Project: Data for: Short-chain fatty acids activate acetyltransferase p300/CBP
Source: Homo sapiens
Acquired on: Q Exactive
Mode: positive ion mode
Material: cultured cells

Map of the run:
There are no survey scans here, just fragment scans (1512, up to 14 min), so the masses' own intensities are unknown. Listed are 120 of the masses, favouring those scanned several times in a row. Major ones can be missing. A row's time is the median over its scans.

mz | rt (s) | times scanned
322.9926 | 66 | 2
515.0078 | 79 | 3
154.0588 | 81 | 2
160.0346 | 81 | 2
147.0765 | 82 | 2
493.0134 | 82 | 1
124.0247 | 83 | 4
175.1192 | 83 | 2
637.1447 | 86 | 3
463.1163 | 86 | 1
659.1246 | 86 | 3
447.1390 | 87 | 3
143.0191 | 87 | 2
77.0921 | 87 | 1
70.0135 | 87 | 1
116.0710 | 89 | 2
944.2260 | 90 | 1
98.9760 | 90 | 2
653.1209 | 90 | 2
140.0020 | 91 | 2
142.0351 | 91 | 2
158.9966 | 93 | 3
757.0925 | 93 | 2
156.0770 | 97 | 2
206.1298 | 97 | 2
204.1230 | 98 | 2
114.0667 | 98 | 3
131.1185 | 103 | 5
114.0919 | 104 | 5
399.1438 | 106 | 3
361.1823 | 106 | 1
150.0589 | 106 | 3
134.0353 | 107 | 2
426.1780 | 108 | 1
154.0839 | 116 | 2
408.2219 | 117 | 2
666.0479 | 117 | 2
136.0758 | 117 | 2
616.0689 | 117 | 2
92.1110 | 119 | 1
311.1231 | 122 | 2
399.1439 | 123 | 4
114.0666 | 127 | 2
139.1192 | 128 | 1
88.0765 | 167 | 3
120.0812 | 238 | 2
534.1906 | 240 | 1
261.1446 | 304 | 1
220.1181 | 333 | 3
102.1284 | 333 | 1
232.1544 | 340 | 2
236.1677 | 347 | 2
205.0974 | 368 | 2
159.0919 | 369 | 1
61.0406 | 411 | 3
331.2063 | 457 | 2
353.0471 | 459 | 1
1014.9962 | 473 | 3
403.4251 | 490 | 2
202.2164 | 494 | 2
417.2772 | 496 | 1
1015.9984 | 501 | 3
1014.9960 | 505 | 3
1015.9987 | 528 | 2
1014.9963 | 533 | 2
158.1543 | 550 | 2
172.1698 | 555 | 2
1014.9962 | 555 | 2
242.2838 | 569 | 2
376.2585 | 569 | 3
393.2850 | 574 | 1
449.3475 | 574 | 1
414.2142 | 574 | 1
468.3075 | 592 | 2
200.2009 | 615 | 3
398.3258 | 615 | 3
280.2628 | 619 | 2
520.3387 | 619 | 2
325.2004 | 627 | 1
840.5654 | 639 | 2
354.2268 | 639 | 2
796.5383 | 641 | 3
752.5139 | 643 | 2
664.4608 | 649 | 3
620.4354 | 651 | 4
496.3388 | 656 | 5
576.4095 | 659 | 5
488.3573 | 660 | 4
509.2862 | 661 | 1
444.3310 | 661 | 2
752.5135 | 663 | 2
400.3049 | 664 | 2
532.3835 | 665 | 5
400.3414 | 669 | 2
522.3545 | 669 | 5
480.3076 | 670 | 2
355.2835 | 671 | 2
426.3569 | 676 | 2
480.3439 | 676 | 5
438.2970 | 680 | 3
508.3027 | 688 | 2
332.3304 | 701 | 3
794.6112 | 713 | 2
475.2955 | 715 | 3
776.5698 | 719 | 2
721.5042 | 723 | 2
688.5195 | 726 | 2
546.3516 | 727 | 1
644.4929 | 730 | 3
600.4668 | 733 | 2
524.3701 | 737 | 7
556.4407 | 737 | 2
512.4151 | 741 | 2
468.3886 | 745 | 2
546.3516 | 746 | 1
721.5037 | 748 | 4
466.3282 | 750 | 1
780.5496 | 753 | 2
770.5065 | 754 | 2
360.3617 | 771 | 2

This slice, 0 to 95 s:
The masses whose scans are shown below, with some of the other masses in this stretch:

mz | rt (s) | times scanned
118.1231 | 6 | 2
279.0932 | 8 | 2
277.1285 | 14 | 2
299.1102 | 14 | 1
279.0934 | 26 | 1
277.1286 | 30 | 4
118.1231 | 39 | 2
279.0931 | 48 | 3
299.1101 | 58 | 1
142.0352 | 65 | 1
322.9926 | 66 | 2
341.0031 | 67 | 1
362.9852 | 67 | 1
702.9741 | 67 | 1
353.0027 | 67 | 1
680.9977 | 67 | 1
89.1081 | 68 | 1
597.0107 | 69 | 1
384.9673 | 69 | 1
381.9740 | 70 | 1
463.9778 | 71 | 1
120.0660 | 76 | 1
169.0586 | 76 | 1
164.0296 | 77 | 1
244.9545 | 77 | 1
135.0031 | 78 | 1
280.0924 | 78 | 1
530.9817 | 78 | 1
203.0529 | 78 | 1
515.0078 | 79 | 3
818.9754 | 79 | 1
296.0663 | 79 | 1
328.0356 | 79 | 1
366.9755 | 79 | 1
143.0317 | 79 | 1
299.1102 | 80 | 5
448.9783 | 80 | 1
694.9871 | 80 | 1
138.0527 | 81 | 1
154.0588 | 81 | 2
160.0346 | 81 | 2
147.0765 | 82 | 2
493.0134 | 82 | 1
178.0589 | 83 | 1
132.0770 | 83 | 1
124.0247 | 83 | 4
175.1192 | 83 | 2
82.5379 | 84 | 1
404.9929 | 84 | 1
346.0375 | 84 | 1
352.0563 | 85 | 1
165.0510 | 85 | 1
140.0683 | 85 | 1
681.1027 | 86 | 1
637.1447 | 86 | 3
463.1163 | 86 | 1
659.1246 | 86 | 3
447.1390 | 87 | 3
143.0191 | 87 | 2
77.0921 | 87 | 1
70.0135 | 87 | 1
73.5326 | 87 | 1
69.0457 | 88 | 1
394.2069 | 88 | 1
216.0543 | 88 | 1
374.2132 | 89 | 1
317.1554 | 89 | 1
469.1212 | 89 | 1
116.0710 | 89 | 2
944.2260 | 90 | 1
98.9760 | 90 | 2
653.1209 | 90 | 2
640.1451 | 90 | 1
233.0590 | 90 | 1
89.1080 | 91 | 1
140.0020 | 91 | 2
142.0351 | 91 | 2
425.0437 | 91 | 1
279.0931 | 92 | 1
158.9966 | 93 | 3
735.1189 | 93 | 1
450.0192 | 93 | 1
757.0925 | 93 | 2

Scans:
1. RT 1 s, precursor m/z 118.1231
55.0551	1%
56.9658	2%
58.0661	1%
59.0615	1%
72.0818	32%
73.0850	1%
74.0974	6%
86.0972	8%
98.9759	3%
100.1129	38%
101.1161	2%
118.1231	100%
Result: Best structure, with high confidence: N,N-Diethylethanolamine, CCN(CC)CCO (C6H15NO, [M+H]+). (p = 0.97).
Peaks: 72.0818 C4H10N+ (C2H6O lost) | 74.0974 C4H12N+ (C2H4O lost) | 86.0972 C5H12N+ (CH4O lost) | 100.1129 C6H14N+ (H2O lost) | 118.1231 precursor
Ranked candidates for C6H15NO [M+H]+: N,N-Diethylethanolamine, CCN(CC)CCO (0.97) | none of these (0.03)

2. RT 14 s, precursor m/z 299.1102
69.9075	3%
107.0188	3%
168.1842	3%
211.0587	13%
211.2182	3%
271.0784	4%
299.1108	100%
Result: Tentatively Triethyl citrate, CCOC(=O)CC(O)(CC(=O)OCC)C(=O)OCC (C12H20O7, [M+Na]+). (p = 0.62).
Peaks: 211.0587 C8H12NaO5+ (C4H8O2 lost) | 271.0784 C10H16NaO7+ (C2H4 lost) | 299.1108 precursor
Ranked candidates for C12H20O7 [M+Na]+: Triethyl citrate, CCOC(=O)CC(O)(CC(=O)OCC)C(=O)OCC (0.62) | CCCOC(=O)CC(O)(CC(=O)OCCC)C(=O)O (0.05) | none of these (0.33)

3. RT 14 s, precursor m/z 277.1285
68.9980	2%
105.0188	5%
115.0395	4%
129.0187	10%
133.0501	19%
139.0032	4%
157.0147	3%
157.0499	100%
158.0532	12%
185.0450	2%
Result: Level 2: Triethyl citrate | C12H20O7 | [M+H]+ | CCOC(=O)CC(O)(CC(=O)OCC)C(=O)OCC.
Peaks: 68.9980 C3HO2+ | 105.0188 C3H5O4+ | 115.0395 C5H7O3+ | 129.0187 C5H5O4+ | 133.0501 C5H9O4+ | 157.0499 C7H9O4+

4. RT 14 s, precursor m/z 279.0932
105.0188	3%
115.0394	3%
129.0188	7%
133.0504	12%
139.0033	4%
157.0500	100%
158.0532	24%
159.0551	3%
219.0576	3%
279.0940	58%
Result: Ion formula probably C18H16OP+. Much of the strong signal is not assigned to this ion.

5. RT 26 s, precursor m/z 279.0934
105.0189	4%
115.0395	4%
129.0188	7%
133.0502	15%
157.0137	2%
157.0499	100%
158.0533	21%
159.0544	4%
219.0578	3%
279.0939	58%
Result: Ion formula probably C18H16OP+. Much of the strong signal is not assigned to this ion.

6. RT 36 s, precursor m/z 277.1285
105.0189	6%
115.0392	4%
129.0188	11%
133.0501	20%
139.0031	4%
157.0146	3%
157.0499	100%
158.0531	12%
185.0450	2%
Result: [M+H]+ of Triethyl citrate (C12H20O7); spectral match. CCOC(=O)CC(O)(CC(=O)OCC)C(=O)OCC.
Peaks: 105.0189 C3H5O4+ | 115.0392 C5H7O3+ | 129.0188 C5H5O4+ | 133.0501 C5H9O4+ | 157.0499 C7H9O4+

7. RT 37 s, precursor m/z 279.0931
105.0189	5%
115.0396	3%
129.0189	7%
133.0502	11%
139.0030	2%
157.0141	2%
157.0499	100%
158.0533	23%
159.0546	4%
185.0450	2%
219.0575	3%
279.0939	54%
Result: Ion formula probably C18H16OP+. Much of the strong signal is not assigned to this ion.

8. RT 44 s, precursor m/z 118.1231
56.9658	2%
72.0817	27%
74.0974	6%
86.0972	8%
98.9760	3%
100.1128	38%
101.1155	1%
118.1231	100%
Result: Best structure, with high confidence: N,N-Diethylethanolamine, CCN(CC)CCO (C6H15NO, [M+H]+). (p = 0.98).
Peaks: 72.0817 C4H10N+ (C2H6O lost) | 74.0974 C4H12N+ (C2H4O lost) | 86.0972 C5H12N+ (CH4O lost) | 100.1128 C6H14N+ (H2O lost) | 118.1231 precursor
Ranked candidates for C6H15NO [M+H]+: N,N-Diethylethanolamine, CCN(CC)CCO (0.98) | none of these (0.02)

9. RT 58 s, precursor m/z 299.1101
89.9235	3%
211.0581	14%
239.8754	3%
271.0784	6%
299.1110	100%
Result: Tentatively Triethyl citrate, CCOC(=O)CC(O)(CC(=O)OCC)C(=O)OCC (C12H20O7, [M+Na]+). (p = 0.68).
Peaks: 211.0581 C8H12NaO5+ (C4H8O2 lost) | 271.0784 C10H16NaO7+ (C2H4 lost) | 299.1110 precursor
Ranked candidates for C12H20O7 [M+Na]+: Triethyl citrate, CCOC(=O)CC(O)(CC(=O)OCC)C(=O)OCC (0.68) | diethyl 3-hydroxy-3-(2-methoxyacetyl)pentanedioate, CCOC(=O)CC(O)(CC(=O)OCC)C(=O)COC (0.03) | none of these (0.29)

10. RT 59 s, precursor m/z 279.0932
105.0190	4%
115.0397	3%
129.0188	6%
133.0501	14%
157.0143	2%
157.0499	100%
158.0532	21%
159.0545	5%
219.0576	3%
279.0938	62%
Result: Ion formula probably C18H16OP+. Much of the strong signal is not assigned to this ion.

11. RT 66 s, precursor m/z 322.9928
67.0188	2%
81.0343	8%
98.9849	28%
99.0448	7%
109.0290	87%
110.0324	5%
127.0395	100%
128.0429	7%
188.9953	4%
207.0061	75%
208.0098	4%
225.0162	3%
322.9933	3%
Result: The ion is C6H13O11P2+. (p = 1.00).
Peaks: 81.0343 C5H5O+ | 98.9849 H4O4P+ | 99.0448 C5H7O2+ | 109.0290 C6H5O2+ | 127.0395 C6H7O3+ | 322.9933 precursor

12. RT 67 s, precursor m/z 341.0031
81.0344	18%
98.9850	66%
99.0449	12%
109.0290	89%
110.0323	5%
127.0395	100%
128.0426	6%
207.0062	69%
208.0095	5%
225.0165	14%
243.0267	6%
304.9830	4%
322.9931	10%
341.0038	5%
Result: Likely formula C6H14O12P2 ([M+H]+, ion C6H15O12P2+). (p = 0.98).
Peaks: 81.0344 C5H5O+ | 98.9850 H4O4P+ | 99.0449 C5H7O2+ | 109.0290 C6H5O2+ | 127.0395 C6H7O3+ | 243.0267 C6H12O8P+ (H3PO4 lost) | 304.9830 C6H11O10P2+ (2 H2O lost) | 322.9931 C6H13O11P2+ (H2O lost) | 341.0038 precursor
Ranked candidates for C6H14O12P2 [M+H]+: 1,6-di-O-phosphono-fructose, O=C(COP(=O)(O)O)C(O)C(O)C(O)COP(=O)(O)O (0.16) | Fosfructose, O=P(O)(O)OCC1OC(O)(COP(=O)(O)O)C(O)C1O (0.14) | 1D-Myo-inositol 1,3-bisphosphate, O=P(O)(O)OC1C(O)C(O)C(O)C(OP(=O)(O)O)C1O (0.09) | Glucose-1,6-diphosphate, O=P(O)(O)OCC1OC(OP(=O)(O)O)C(O)C(O)C1O (0.07) | O=P(O)(O)OCC1OC(O)C(OP(=O)(O)O)C(O)C1O (in silico) (0.04) | none of these (0.50)

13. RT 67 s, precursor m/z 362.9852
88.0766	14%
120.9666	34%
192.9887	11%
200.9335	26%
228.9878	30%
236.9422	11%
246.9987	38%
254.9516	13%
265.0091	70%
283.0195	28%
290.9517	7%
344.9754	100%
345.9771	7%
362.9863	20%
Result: Comes out with scan 12, and together they fit one molecule, C6H14O12P2, as [M+H]+ there and [M+Na]+ here. The ion is then C6H14NaO12P2+.
Peaks: 192.9887 C3H7NaO6P+ | 200.9335 H4NaO7P2+ | 228.9878 CH11O9P2+ | 265.0091 C6H11NaO8P+ (H3PO4 lost) | 283.0195 C6H13NaO9P+ (HPO3 lost) | 344.9754 C6H12NaO11P2+ (H2O lost) | 362.9863 precursor

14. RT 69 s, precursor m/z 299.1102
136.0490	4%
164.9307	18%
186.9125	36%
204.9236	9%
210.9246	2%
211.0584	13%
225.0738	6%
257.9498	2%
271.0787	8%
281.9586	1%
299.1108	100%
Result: The ion is C12H20NaO7+.

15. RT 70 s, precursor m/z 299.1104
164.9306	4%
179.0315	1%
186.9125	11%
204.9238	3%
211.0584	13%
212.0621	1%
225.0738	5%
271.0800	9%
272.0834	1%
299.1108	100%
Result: [M+Na]+ of C12H20O7, probably Triethyl citrate, CCOC(=O)CC(O)(CC(=O)OCC)C(=O)OCC. (p = 0.74).
Peaks: 179.0315 C7H8NaO4+ | 211.0584 C8H12NaO5+ (C4H8O2 lost) | 225.0738 C9H14NaO5+ (C3H6O2 lost) | 271.0800 C10H16NaO7+ (C2H4 lost) | 299.1108 precursor
Ranked candidates for C12H20O7 [M+Na]+: Triethyl citrate, CCOC(=O)CC(O)(CC(=O)OCC)C(=O)OCC (0.74) | none of these (0.26)

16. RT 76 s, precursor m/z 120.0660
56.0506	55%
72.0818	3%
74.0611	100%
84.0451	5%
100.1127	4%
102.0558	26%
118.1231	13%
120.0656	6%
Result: Likely formula C4H9NO3 ([M+H]+, ion C4H10NO3+). (p = 1.00).
Peaks: 56.0506 C3H6N+ (CH2O2 + H2O lost) | 74.0611 C3H8NO+ (CH2O2 lost) | 84.0451 C4H6NO+ (2 H2O lost) | 102.0558 C4H8NO2+ (H2O lost) | 120.0656 precursor
Ranked candidates for C4H9NO3 [M+H]+: threonine, CC(O)C(N)C(=O)O (0.16) | none of these (0.84)

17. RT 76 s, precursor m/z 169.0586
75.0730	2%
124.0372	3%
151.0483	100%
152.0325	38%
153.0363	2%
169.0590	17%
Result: Best structure, with high confidence: Glutamine, NC(=O)CCC(N)C(=O)O (C5H10N2O3, [M+Na]+). (p = 0.94).
Peaks: 151.0483 C5H8N2NaO2+ (H2O lost) | 152.0325 C5H7NNaO3+ (NH3 lost) | 169.0590 precursor
Ranked candidates for C5H10N2O3 [M+Na]+: Glutamine, NC(=O)CCC(N)C(=O)O (0.94) | none of these (0.06)

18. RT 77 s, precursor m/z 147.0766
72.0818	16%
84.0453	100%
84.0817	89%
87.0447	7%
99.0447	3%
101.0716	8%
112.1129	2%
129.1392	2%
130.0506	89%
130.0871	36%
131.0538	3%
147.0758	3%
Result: Tentatively Glutamine, NC(=O)CCC(N)C(=O)O (C5H10N2O3, [M+H]+). (p = 0.59). Likely class: Carboxylic acids and derivatives.
Peaks: 72.0818 C4H10N+ (CHNO3 lost) | 84.0453 C4H6NO+ (CH5NO2 lost) | 87.0447 C4H7O2+ (CH4N2O lost) | 101.0716 C4H9N2O+ (CH2O2 lost) | 130.0506 C5H8NO3+ (NH3 lost) | 147.0758 precursor
Ranked candidates for C5H10N2O3 [M+H]+: Glutamine, NC(=O)CCC(N)C(=O)O (0.59) | none of these (0.41)

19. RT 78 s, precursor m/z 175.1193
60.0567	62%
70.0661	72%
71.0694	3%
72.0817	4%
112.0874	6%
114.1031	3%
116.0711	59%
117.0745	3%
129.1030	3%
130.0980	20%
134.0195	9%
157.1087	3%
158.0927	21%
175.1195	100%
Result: Neutral formula C6H14N4O2 ([M+H]+); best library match Arginine, SMILES N=C(N)NCCCC(N)C(=O)O.
Peaks: 70.0661 C4H8N+ | 72.0817 C4H10N+ | 112.0874 C5H10N3+ (CH5NO2 lost) | 114.1031 C5H12N3+ (CH3NO2 lost) | 116.0711 C5H10NO2+ (CH5N3 lost) | 130.0980 C5H12N3O+ (CH3NO lost) | 157.1087 C6H13N4O+ (H2O lost) | 158.0927 C6H12N3O2+ (NH3 lost) | 175.1195 precursor

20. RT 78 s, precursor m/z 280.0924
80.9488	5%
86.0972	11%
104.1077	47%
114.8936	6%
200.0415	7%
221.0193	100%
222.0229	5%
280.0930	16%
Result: Best structure, with high confidence: Glycero-3-phosphocholine, C[N+](C)(C)CCOP(=O)([O-])OCC(O)CO (C8H20NO6P, [M+Na]+). (p = 0.97).
Peaks: 86.0972 C5H12N+ | 104.1077 C5H14NO+ choline | 221.0193 C5H11NaO6P+ (C3H9N lost) | 280.0930 precursor
Ranked candidates for C8H20NO6P [M+Na]+: Glycero-3-phosphocholine, C[N+](C)(C)CCOP(=O)([O-])OCC(O)CO (0.97) | none of these (0.03)

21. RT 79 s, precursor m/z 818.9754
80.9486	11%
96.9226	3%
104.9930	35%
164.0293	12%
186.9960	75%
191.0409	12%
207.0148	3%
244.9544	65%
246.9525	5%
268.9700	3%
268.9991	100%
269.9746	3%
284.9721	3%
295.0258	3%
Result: Likely salt cluster ion: C18H27O18ClNa11+. (p = 0.75)

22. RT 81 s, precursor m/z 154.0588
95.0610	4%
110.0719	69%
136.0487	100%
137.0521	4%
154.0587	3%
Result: Ion formula probably C4H9N3NaO2+. (p = 0.84).
Peaks: 136.0487 C4H7N3NaO+ (H2O lost) | 154.0587 precursor
Ranked candidates for C4H9N3O2 [M+Na]+: Creatine, CN(CC(=O)O)C(=N)N (0.38) | triazinane-4-carboxylic acid, O=C(O)C1CCNNN1 (0.03) | none of these (0.59)

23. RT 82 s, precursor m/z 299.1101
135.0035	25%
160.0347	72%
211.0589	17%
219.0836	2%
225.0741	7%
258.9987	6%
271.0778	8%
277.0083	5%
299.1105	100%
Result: Tentatively Triethyl citrate, CCOC(=O)CC(O)(CC(=O)OCC)C(=O)OCC (C12H20O7, [M+Na]+). A better scan would help confirm this. (p = 0.57).
Peaks: 211.0589 C8H12NaO5+ (C4H8O2 lost) | 225.0741 C9H14NaO5+ (C3H6O2 lost) | 299.1105 precursor
Ranked candidates for C12H20O7 [M+Na]+: Triethyl citrate, CCOC(=O)CC(O)(CC(=O)OCC)C(=O)OCC (0.57) | none of these (0.43)

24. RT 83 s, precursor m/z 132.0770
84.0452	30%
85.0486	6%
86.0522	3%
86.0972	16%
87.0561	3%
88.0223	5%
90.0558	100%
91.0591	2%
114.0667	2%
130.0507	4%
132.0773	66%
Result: [M+H]+ of C4H9N3O2, probably Creatine, CN(CC(=O)O)C(=N)N. (p = 0.81). Likely class: Carboxylic acids and derivatives.
Peaks: 90.0558 C3H8NO2+ (CH2N2 lost) | 132.0773 precursor
Ranked candidates for C4H9N3O2 [M+H]+: Creatine, CN(CC(=O)O)C(=N)N (0.81) | none of these (0.19)

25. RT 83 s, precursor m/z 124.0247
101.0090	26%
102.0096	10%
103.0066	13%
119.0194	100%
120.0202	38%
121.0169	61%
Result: Likely magnesium adduct ion: MgC4H6NO2+. A better scan would help confirm this. (p = 0.88)

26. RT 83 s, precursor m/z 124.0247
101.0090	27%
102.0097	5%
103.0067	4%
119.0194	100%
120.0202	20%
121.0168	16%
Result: Likely magnesium adduct ion: MgC4H6NO2+. A better scan would help confirm this. (p = 0.89)

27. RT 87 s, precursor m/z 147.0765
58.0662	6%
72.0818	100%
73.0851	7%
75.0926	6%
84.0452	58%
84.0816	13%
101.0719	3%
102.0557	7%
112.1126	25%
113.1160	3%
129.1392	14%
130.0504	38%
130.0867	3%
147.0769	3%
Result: The ion is C5H11N2O3+. (p = 1.00). Likely class: Carboxylic acids and derivatives.
Peaks: 58.0662 C3H8N+ (C2H3NO3 lost) | 72.0818 C4H10N+ (CHNO3 lost) | 75.0926 C3H11N2+ (C2O3 lost) | 84.0452 C4H6NO+ (CH5NO2 lost) | 102.0557 C4H8NO2+ (CH3NO lost) | 130.0504 C5H8NO3+ (NH3 lost) | 147.0769 precursor

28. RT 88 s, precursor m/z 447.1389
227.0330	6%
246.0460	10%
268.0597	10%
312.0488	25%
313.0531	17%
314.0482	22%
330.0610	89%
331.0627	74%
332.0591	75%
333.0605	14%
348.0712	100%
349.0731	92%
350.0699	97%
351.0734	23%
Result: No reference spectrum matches. Ranked ion formulas (unconfirmed): C21H23N2O9+ 0.21.

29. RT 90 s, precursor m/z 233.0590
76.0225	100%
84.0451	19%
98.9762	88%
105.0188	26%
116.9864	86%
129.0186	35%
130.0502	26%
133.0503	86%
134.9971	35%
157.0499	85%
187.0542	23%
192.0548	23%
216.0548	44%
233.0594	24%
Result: Ion formula probably C8H13N2O4S+. (p = 0.88).
Peaks: 76.0225 C2H6NS+ | 84.0451 C4H6NO+ | 98.9762 H3O4S+ | 105.0188 C3H5O4+ | 129.0186 C5H5O4+ | 130.0502 C5H8NO3+ | 133.0503 C5H9O4+ | 157.0499 C7H9O4+ (CH4N2S lost) | 187.0542 C7H11N2O2S+ (CH2O2 lost) | 233.0594 precursor

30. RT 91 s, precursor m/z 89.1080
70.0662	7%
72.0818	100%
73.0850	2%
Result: Likely formula C4H12N2 ([M+H]+, ion C4H13N2+). (p = 0.81). Likely class: Organonitrogen compounds.
Peaks: 72.0818 C4H10N+ (NH3 lost)
Ranked candidates for C4H12N2 [M+H]+: Putrescine, NCCCCN (0.21) | 1,1-Dimethylethylenediamine, CN(C)CCN (0.05) | N-Ethylethylenediamine, CCNCCN (0.03) | none of these (0.71)

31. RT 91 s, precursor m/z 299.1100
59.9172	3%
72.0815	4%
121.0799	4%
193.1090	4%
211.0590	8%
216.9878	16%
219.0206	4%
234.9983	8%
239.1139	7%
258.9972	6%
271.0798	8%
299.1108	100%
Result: The ion is C12H20NaO7+.

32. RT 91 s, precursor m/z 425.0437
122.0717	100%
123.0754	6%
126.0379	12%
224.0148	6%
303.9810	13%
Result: The ion is C12H19N4O7P2S+. (p = 1.00).
Peaks: 122.0717 C6H8N3+ | 126.0379 C6H8NS+

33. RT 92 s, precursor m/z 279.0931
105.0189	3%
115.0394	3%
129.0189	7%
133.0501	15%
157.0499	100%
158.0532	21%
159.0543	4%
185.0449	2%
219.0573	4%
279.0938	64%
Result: Ion formula probably C18H16OP+. Much of the strong signal is not assigned to this ion.

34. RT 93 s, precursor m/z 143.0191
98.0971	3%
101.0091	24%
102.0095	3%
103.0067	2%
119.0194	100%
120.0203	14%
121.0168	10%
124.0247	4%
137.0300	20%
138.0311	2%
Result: Likely magnesium adduct ion: MgC4H7O4+. (p = 0.52)

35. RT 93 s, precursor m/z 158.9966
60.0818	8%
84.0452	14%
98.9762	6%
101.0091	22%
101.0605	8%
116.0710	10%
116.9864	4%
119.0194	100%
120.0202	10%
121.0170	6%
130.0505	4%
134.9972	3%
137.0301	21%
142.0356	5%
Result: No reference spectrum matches. Formula: undetermined.

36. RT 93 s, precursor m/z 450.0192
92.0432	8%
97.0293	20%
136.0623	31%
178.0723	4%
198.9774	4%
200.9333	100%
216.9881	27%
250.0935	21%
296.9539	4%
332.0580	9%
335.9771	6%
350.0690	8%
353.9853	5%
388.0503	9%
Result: C10H15N5O10P2, [M+Na]+: Adenosine 5'-diphosphate or an isomer (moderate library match). Nc1ncnc2c1ncn2C1OC(COP(=O)(O)OP(=O)(O)O)C(O)C1O.
Peaks: 97.0293 C5H5O2+ | 136.0623 C5H6N5+ | 250.0935 C8H13N5NaO3+

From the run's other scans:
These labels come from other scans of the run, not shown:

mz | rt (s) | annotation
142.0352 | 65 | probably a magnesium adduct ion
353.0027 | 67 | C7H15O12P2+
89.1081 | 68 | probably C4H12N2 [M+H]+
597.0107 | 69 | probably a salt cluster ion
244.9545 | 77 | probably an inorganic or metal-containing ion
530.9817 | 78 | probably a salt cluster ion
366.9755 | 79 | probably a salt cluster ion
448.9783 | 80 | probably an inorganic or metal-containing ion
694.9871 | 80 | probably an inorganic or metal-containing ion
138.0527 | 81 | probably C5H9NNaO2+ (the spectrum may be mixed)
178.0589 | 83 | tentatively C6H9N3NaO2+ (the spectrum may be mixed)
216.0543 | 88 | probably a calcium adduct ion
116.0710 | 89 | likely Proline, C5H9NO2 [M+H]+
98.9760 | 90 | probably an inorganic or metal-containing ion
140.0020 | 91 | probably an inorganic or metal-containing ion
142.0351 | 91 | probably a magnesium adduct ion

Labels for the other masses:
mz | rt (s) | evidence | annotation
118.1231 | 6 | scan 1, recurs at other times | N,N-Diethylethanolamine, C6H15NO [M+H]+, usually a lab contaminant (perhaps background, or a peak's tail)
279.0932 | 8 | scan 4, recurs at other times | tentatively C18H16OP+ (the spectrum may be mixed) (perhaps background, or a peak's tail)
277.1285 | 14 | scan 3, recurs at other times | putatively Triethyl citrate, C12H20O7 [M+H]+, usually a lab contaminant (perhaps background, or a peak's tail)
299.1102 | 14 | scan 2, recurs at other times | tentatively Triethyl citrate, C12H20O7 [M+Na]+, usually a lab contaminant (perhaps background, or a peak's tail)
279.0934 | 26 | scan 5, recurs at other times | tentatively C18H16OP+ (the spectrum may be mixed) (perhaps background, or a peak's tail)
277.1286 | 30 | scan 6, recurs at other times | putatively Triethyl citrate, C12H20O7 [M+H]+, usually a lab contaminant (perhaps background, or a peak's tail)
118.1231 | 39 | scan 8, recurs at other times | N,N-Diethylethanolamine, C6H15NO [M+H]+, usually a lab contaminant (perhaps background, or a peak's tail)
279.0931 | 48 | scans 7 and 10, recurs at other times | tentatively C18H16OP+ (the spectrum may be mixed) (perhaps background, or a peak's tail)
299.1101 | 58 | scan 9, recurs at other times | tentatively Triethyl citrate, C12H20O7 [M+Na]+, usually a lab contaminant (perhaps background, or a peak's tail)
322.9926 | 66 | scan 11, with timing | probably [M+H-H2O]+ of the molecule that gives 341.0031 (C6H14O12P2)
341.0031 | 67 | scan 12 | probably C6H14O12P2 [M+H]+
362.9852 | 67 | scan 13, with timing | probably [M+Na]+ of the molecule that gives 341.0031 (C6H14O12P2)
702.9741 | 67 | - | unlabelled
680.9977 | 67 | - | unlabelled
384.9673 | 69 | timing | probably [M+2Na-H]+ of the molecule that gives 341.0031 (C6H14O12P2)
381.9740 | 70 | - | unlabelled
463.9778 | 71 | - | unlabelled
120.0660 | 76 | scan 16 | probably C4H9NO3 [M+H]+
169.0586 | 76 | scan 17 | Glutamine, C5H10N2O3 [M+Na]+
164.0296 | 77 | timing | probably [M+2Na-H]+ of the molecule that gives 120.0660 (C4H9NO3)
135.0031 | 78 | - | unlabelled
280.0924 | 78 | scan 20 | Glycero-3-phosphocholine, C8H20NO6P [M+Na]+
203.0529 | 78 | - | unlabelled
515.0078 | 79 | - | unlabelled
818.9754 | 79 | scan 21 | probably a salt cluster ion
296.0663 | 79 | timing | probably [M+K]+ of the molecule that gives 280.0924 (Glycero-3-phosphocholine)
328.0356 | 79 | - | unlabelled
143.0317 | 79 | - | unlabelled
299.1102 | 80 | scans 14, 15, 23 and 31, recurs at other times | likely Triethyl citrate, C12H20O7 [M+Na]+, usually a lab contaminant (perhaps background, or a peak's tail)
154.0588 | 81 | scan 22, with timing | probably [M+Na]+ of the molecule that gives 132.0770 (likely Creatine)
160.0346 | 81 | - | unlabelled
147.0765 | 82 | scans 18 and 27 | tentatively Glutamine, C5H10N2O3 [M+H]+
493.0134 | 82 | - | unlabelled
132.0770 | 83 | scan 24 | likely Creatine, C4H9N3O2 [M+H]+
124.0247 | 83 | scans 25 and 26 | probably a magnesium adduct ion
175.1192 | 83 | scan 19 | putatively Arginine, C6H14N4O2 [M+H]+
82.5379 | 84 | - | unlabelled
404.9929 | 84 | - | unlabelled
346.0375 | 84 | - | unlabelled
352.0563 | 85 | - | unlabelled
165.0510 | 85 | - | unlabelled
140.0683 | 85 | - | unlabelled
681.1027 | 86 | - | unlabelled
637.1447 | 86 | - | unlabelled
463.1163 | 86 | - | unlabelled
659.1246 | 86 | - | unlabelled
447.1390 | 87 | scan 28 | unlabelled
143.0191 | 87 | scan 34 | probably a magnesium adduct ion
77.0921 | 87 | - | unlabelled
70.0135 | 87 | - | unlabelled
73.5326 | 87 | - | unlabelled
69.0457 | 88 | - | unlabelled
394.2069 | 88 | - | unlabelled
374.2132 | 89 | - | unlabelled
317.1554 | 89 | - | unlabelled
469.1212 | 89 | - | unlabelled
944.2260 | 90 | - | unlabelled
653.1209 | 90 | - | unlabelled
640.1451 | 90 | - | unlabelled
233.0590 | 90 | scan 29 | tentatively C8H13N2O4S+
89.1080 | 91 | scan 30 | probably C4H12N2 [M+H]+
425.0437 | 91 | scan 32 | C12H19N4O7P2S+
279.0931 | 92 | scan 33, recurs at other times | tentatively C18H16OP+ (the spectrum may be mixed) (perhaps background, or a peak's tail)
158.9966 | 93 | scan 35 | unlabelled
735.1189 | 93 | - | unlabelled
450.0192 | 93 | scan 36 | tentatively Adenosine 5'-diphosphate or an isomer, C10H15N5O10P2 [M+Na]+
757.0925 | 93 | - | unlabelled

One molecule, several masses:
- At 67 s, 4 masses probably come from one molecule, C6H14O12P2: 341.0031 [M+H]+, 362.9852 [M+Na]+, 322.9926 [M+H-H2O]+ and 384.9673 [M+2Na-H]+.
- At 76 s, 2 masses probably come from one molecule, C4H9NO3: 120.0660 [M+H]+ and 164.0296 [M+2Na-H]+.
- At 78 s, 2 masses probably come from one molecule, Glycero-3-phosphocholine (C8H20NO6P): 280.0924 [M+Na]+ and 296.0663 [M+K]+.
- At 83 s, 2 masses probably come from one molecule, likely Creatine (C4H9N3O2): 132.0770 [M+H]+ and 154.0588 [M+Na]+.